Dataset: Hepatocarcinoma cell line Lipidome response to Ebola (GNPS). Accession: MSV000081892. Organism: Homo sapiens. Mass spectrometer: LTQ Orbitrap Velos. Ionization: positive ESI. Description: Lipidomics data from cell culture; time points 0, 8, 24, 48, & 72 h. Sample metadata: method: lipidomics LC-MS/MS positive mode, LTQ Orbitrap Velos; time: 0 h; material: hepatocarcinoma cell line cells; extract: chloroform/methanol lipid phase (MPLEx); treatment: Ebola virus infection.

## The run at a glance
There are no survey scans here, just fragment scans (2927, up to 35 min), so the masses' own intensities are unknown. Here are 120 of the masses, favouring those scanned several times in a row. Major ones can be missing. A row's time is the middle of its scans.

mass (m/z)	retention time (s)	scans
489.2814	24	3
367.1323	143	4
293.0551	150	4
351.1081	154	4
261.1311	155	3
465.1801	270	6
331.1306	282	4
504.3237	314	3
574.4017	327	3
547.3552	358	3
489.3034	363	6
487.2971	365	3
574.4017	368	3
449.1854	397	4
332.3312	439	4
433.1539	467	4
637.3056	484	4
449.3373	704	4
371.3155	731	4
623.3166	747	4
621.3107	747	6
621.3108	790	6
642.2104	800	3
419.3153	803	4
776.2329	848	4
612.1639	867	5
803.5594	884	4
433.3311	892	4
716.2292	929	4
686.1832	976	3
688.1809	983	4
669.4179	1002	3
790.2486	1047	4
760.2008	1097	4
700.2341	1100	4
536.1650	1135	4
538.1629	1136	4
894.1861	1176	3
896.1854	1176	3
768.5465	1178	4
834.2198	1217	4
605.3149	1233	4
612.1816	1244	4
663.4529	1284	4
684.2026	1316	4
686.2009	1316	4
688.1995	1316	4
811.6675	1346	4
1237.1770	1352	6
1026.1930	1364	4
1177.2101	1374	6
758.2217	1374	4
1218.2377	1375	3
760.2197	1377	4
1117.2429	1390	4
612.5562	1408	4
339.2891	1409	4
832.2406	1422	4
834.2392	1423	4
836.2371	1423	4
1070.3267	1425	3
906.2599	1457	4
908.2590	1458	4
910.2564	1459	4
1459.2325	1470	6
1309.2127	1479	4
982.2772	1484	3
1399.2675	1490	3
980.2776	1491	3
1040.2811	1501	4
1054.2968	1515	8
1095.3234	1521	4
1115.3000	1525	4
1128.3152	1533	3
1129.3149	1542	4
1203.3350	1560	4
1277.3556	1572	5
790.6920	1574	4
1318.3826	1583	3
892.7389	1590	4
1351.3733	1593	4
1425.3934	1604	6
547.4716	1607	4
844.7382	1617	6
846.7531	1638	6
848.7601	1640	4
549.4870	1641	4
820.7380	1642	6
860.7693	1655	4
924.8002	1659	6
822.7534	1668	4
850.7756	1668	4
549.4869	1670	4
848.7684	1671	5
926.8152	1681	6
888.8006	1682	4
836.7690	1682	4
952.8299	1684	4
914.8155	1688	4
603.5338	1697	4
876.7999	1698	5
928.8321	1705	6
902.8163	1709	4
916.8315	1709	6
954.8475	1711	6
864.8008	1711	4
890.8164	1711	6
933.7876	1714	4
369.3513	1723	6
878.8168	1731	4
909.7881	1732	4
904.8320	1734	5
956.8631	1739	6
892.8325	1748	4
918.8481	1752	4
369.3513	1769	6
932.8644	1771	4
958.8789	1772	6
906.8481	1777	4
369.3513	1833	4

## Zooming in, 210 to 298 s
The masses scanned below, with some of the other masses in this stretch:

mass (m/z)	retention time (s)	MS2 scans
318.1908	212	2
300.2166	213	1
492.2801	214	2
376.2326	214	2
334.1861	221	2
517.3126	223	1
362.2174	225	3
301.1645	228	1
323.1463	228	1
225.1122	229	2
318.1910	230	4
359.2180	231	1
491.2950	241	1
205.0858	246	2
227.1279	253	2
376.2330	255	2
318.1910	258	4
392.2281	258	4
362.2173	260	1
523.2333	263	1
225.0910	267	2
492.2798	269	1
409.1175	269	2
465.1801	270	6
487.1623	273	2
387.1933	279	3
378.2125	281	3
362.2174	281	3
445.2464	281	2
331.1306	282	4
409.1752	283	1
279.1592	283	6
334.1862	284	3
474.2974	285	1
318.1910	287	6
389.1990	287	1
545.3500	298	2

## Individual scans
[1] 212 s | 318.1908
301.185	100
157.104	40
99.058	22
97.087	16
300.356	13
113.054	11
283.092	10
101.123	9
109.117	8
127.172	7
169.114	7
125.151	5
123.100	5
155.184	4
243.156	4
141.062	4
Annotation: Composition C15H28NO6+; not identified further. A better scan would help confirm this. Much of the strong signal is not assigned to this ion.

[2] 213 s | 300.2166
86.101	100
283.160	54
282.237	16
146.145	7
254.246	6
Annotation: Composition C16H30NO4+; not identified further. A better scan would help confirm this. Much of the strong signal is not assigned to this ion.

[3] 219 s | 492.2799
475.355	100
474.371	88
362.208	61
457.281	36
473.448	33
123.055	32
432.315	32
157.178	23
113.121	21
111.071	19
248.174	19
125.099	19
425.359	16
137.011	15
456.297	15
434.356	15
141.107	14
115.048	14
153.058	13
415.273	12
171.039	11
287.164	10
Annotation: Composition C23H42NO10+; not identified further. A better scan would help confirm this. Much of the strong signal is not assigned to this ion.

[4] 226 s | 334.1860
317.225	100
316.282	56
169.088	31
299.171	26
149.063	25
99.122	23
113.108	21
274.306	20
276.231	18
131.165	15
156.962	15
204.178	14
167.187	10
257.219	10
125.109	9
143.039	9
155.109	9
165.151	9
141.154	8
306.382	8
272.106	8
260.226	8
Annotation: Composition C15H28NO7+; not identified further. A better scan would help confirm this. Much of the strong signal is not assigned to this ion.

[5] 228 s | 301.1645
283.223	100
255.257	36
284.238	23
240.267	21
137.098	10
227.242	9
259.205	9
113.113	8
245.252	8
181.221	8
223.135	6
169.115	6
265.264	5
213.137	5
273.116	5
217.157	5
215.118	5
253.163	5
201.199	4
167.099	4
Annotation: Best ion formula, uncertain: C15H25O6+. This ion alone may not settle the call. Much of the strong signal is not assigned to this ion.

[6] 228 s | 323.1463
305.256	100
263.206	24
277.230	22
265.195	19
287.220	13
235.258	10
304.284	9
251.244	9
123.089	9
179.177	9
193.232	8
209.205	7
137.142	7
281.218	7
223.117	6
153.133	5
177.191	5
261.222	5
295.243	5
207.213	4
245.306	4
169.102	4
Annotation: Best ion formula, uncertain: C15H24NaO6+. This ion alone may not settle the call. Much of the strong signal is not assigned to this ion.

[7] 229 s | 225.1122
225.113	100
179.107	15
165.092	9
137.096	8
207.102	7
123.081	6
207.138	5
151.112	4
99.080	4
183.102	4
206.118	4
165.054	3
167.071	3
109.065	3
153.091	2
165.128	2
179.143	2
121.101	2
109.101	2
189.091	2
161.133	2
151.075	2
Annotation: Likely formula C12H16O4 ([M+H]+, ion C12H17O4+).
Assigned peaks: 99.080 C6H11O+; 109.065 C7H9O+; 109.101 C8H13+; 121.101 C9H13+; 123.081 C8H11O+; 137.096 C9H13O+ loss of C3H4O3; 151.075 C9H11O2+ loss of C3H6O2; 151.112 C10H15O+ loss of C2H2O3; 153.091 C9H13O2+ loss of C3H4O2; 165.054 C9H9O3+ loss of C3H8O; 165.092 C10H13O2+ loss of C2H4O2; 167.071 C9H11O3+ loss of C3H6O; 179.107 C11H15O2+ loss of CH2O2; 183.102 C10H15O3+ loss of C2H2O; 189.091 C12H13O2+ loss of 2 H2O; 207.102 C12H15O3+ loss of H2O; 225.113 C12H17O4+ (precursor)

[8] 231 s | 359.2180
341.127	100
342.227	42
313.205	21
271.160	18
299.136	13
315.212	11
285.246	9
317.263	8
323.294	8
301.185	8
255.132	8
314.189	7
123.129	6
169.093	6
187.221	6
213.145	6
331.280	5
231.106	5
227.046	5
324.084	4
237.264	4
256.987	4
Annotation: Best ion formula, uncertain: C17H31N2O6+. This ion alone may not settle the call. Much of the strong signal is not assigned to this ion.

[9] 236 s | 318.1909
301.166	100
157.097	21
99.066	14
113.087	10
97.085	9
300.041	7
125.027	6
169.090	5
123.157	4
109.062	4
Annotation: Best ion formula, uncertain: C15H28NO6+.
Assigned peaks: 301.166 C15H25O6+ loss of NH3

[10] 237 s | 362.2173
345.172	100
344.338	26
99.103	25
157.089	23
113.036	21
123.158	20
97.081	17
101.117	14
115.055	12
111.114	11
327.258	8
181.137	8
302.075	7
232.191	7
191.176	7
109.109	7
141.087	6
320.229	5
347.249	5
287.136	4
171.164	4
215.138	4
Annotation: Composition C17H32NO7+; not identified further. A better scan would help confirm this. Much of the strong signal is not assigned to this ion.

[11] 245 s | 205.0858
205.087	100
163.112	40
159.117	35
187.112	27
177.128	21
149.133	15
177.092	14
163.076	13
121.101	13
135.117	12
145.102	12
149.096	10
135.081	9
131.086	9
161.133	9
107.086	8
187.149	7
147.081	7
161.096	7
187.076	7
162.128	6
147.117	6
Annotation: Best ion formula, uncertain: C12H13O3+. A better scan would help confirm this.

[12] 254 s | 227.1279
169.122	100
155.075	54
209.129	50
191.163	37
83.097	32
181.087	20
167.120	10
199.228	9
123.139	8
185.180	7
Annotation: Composition C12H19O4+; not identified further. A better scan would help confirm this. Much of the strong signal is not assigned to this ion.

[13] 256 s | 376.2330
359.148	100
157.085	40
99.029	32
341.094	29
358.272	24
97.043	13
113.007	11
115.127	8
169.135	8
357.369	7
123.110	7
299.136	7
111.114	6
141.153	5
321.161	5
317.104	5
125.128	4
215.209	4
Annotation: Best ion formula, uncertain: C18H34NO7+. A better scan would help confirm this. Much of the strong signal is not assigned to this ion.

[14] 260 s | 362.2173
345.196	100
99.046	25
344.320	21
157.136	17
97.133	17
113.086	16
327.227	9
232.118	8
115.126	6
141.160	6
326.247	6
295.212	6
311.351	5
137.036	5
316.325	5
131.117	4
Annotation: Composition C17H32NO7+; not identified further. A better scan would help confirm this.

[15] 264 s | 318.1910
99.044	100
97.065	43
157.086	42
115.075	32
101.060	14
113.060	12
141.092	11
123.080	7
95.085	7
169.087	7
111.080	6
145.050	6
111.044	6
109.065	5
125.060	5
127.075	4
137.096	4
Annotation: Composition C15H28NO6+; not identified further.
Assigned peaks: 95.085 C7H11+; 97.065 C6H9O+; 99.044 C5H7O2+; 101.060 C5H9O2+; 109.065 C7H9O+; 111.044 C6H7O2+; 111.080 C7H11O+; 113.060 C6H9O2+; 115.075 C6H11O2+; 123.080 C8H11O+; 125.060 C7H9O2+; 127.075 C7H11O2+; 137.096 C9H13O+; 141.092 C8H13O2+; 145.050 C6H9O4+; 157.086 C8H13O3+; 169.087 C9H13O3+

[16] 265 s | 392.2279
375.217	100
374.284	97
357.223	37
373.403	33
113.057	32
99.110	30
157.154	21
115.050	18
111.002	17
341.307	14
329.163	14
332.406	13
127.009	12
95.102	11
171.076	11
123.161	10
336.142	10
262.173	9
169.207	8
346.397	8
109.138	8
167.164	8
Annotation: Small ions: 171.076 C7H11N2O3+, 115.050 C4H7N2O2+.

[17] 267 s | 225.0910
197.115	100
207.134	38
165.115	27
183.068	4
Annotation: Composition C15H13O2+; not identified further. A better scan would help confirm this. Much of the strong signal is not assigned to this ion.

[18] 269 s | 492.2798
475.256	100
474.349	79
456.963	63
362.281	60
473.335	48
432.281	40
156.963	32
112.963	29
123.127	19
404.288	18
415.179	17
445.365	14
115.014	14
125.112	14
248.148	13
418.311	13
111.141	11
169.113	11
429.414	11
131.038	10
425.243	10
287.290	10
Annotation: Composition C23H42NO10+; not identified further. A better scan would help confirm this. Much of the strong signal is not assigned to this ion.

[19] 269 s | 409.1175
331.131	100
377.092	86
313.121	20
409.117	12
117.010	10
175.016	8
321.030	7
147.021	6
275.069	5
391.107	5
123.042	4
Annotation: Reads as metal adduct ion.

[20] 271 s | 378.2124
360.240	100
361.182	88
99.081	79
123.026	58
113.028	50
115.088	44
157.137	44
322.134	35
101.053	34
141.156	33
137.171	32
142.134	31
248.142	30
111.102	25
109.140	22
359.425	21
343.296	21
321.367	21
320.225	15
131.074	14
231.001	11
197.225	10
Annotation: Small ions: 142.134 C7H16N3+.

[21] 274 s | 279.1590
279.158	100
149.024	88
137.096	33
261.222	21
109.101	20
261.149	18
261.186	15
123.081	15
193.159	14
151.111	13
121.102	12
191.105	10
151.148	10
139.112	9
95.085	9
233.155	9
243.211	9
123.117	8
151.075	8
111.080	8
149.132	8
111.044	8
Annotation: Likely formula C16H22O4 ([M+H]+, ion C16H23O4+). Class: Benzene and substituted derivatives.
Assigned peaks: 95.085 C7H11+; 109.101 C8H13+; 111.044 C6H7O2+; 111.080 C7H11O+; 121.102 C9H13+; 123.081 C8H11O+; 123.117 C9H15+; 137.096 C9H13O+; 139.112 C9H15O+; 149.024 C8H5O3+; 149.132 C11H17+; 151.075 C9H11O2+; 151.111 C10H15O+; 151.148 C11H19+; 193.159 C13H21O+ loss of C3H2O3; 261.149 C16H21O3+ loss of H2O; 279.158 C16H23O4+ (precursor)

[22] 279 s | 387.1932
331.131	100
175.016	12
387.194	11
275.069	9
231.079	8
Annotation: Ranked ion formulas (unconfirmed): C19H32O6P+ 0.41. Losses from the precursor: C4H8 to 331.131.

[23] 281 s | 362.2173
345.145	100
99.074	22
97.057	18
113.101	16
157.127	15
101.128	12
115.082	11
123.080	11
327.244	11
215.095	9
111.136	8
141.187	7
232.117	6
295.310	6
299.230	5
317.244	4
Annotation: Composition C17H32NO7+; not identified further. A better scan would help confirm this. Much of the strong signal is not assigned to this ion.

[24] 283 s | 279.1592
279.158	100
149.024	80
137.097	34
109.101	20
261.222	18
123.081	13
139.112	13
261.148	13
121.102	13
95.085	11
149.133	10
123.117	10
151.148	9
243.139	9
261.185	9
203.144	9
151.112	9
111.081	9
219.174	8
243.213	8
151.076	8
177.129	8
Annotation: Likely formula C16H22O4 ([M+H]+, ion C16H23O4+). Class: Benzene and substituted derivatives.
Assigned peaks: 95.085 C7H11+; 109.101 C8H13+; 111.081 C7H11O+; 121.102 C9H13+; 123.081 C8H11O+; 123.117 C9H15+; 137.097 C9H13O+; 139.112 C9H15O+; 149.024 C8H5O3+; 149.133 C11H17+; 151.076 C9H11O2+; 151.112 C10H15O+; 151.148 C11H19+; 177.129 C12H17O+; 203.144 C14H19O+ loss of C2H4O3; 243.139 C16H19O2+ loss of 2 H2O; 261.148 C16H21O3+ loss of H2O; 279.158 C16H23O4+ (precursor)

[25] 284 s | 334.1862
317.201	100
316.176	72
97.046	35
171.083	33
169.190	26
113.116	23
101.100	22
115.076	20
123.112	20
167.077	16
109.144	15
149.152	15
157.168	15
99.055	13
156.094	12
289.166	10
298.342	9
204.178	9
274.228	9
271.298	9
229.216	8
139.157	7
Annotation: Losses from the precursor: H2O to 316.176. Small ions: 99.055 C4H7N2O+.

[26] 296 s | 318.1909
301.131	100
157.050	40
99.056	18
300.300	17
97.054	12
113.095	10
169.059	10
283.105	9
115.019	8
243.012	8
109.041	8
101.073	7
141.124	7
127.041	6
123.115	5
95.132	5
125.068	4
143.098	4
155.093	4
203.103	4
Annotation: Composition C15H28NO6+; not identified further. A better scan would help confirm this. Much of the strong signal is not assigned to this ion.

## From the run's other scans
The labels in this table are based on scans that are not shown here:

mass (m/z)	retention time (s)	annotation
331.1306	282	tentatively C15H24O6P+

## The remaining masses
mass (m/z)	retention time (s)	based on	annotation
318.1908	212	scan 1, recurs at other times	probably C15H28NO6+ (the spectrum may be mixed) (perhaps background, or a peak's tail)
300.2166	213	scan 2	probably C16H30NO4+ (the spectrum may be mixed)
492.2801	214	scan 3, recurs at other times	probably C23H42NO10+ (the spectrum may be mixed) (perhaps background, or a peak's tail)
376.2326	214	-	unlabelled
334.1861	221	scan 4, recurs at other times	probably C15H28NO7+ (the spectrum may be mixed) (perhaps background, or a peak's tail)
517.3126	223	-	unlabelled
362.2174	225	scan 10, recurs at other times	probably C17H32NO7+ (the spectrum may be mixed) (perhaps background, or a peak's tail)
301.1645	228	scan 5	tentatively C15H25O6+ (the spectrum may be mixed)
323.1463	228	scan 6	tentatively C15H24NaO6+ (the spectrum may be mixed)
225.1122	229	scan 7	probably C12H16O4 [M+H]+
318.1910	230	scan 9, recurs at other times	tentatively C15H28NO6+ (perhaps background, or a peak's tail)
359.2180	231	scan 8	tentatively C17H31N2O6+ (the spectrum may be mixed)
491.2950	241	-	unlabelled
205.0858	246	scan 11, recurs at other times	tentatively C12H13O3+ (perhaps background, or a peak's tail)
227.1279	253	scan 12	probably C12H19O4+ (the spectrum may be mixed)
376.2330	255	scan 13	tentatively C18H34NO7+ (the spectrum may be mixed)
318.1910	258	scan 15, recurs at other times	C15H28NO6+ (perhaps background, or a peak's tail)
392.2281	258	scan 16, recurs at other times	unlabelled (perhaps background, or a peak's tail)
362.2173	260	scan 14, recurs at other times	probably C17H32NO7+ (perhaps background, or a peak's tail)
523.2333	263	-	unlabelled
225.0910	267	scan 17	probably C15H13O2+ (the spectrum may be mixed)
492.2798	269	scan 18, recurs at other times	probably C23H42NO10+ (the spectrum may be mixed) (perhaps background, or a peak's tail)
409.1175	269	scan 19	probably a metal adduct ion
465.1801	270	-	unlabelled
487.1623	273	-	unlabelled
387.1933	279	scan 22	unlabelled
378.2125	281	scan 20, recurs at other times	unlabelled (perhaps background, or a peak's tail)
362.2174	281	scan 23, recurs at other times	probably C17H32NO7+ (the spectrum may be mixed) (perhaps background, or a peak's tail)
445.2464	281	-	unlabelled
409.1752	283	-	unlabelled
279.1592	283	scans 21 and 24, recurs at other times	probably C16H22O4 [M+H]+ (perhaps background, or a peak's tail)
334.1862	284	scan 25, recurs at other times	unlabelled (perhaps background, or a peak's tail)
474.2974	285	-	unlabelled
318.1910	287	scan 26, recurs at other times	probably C15H28NO6+ (the spectrum may be mixed) (perhaps background, or a peak's tail)
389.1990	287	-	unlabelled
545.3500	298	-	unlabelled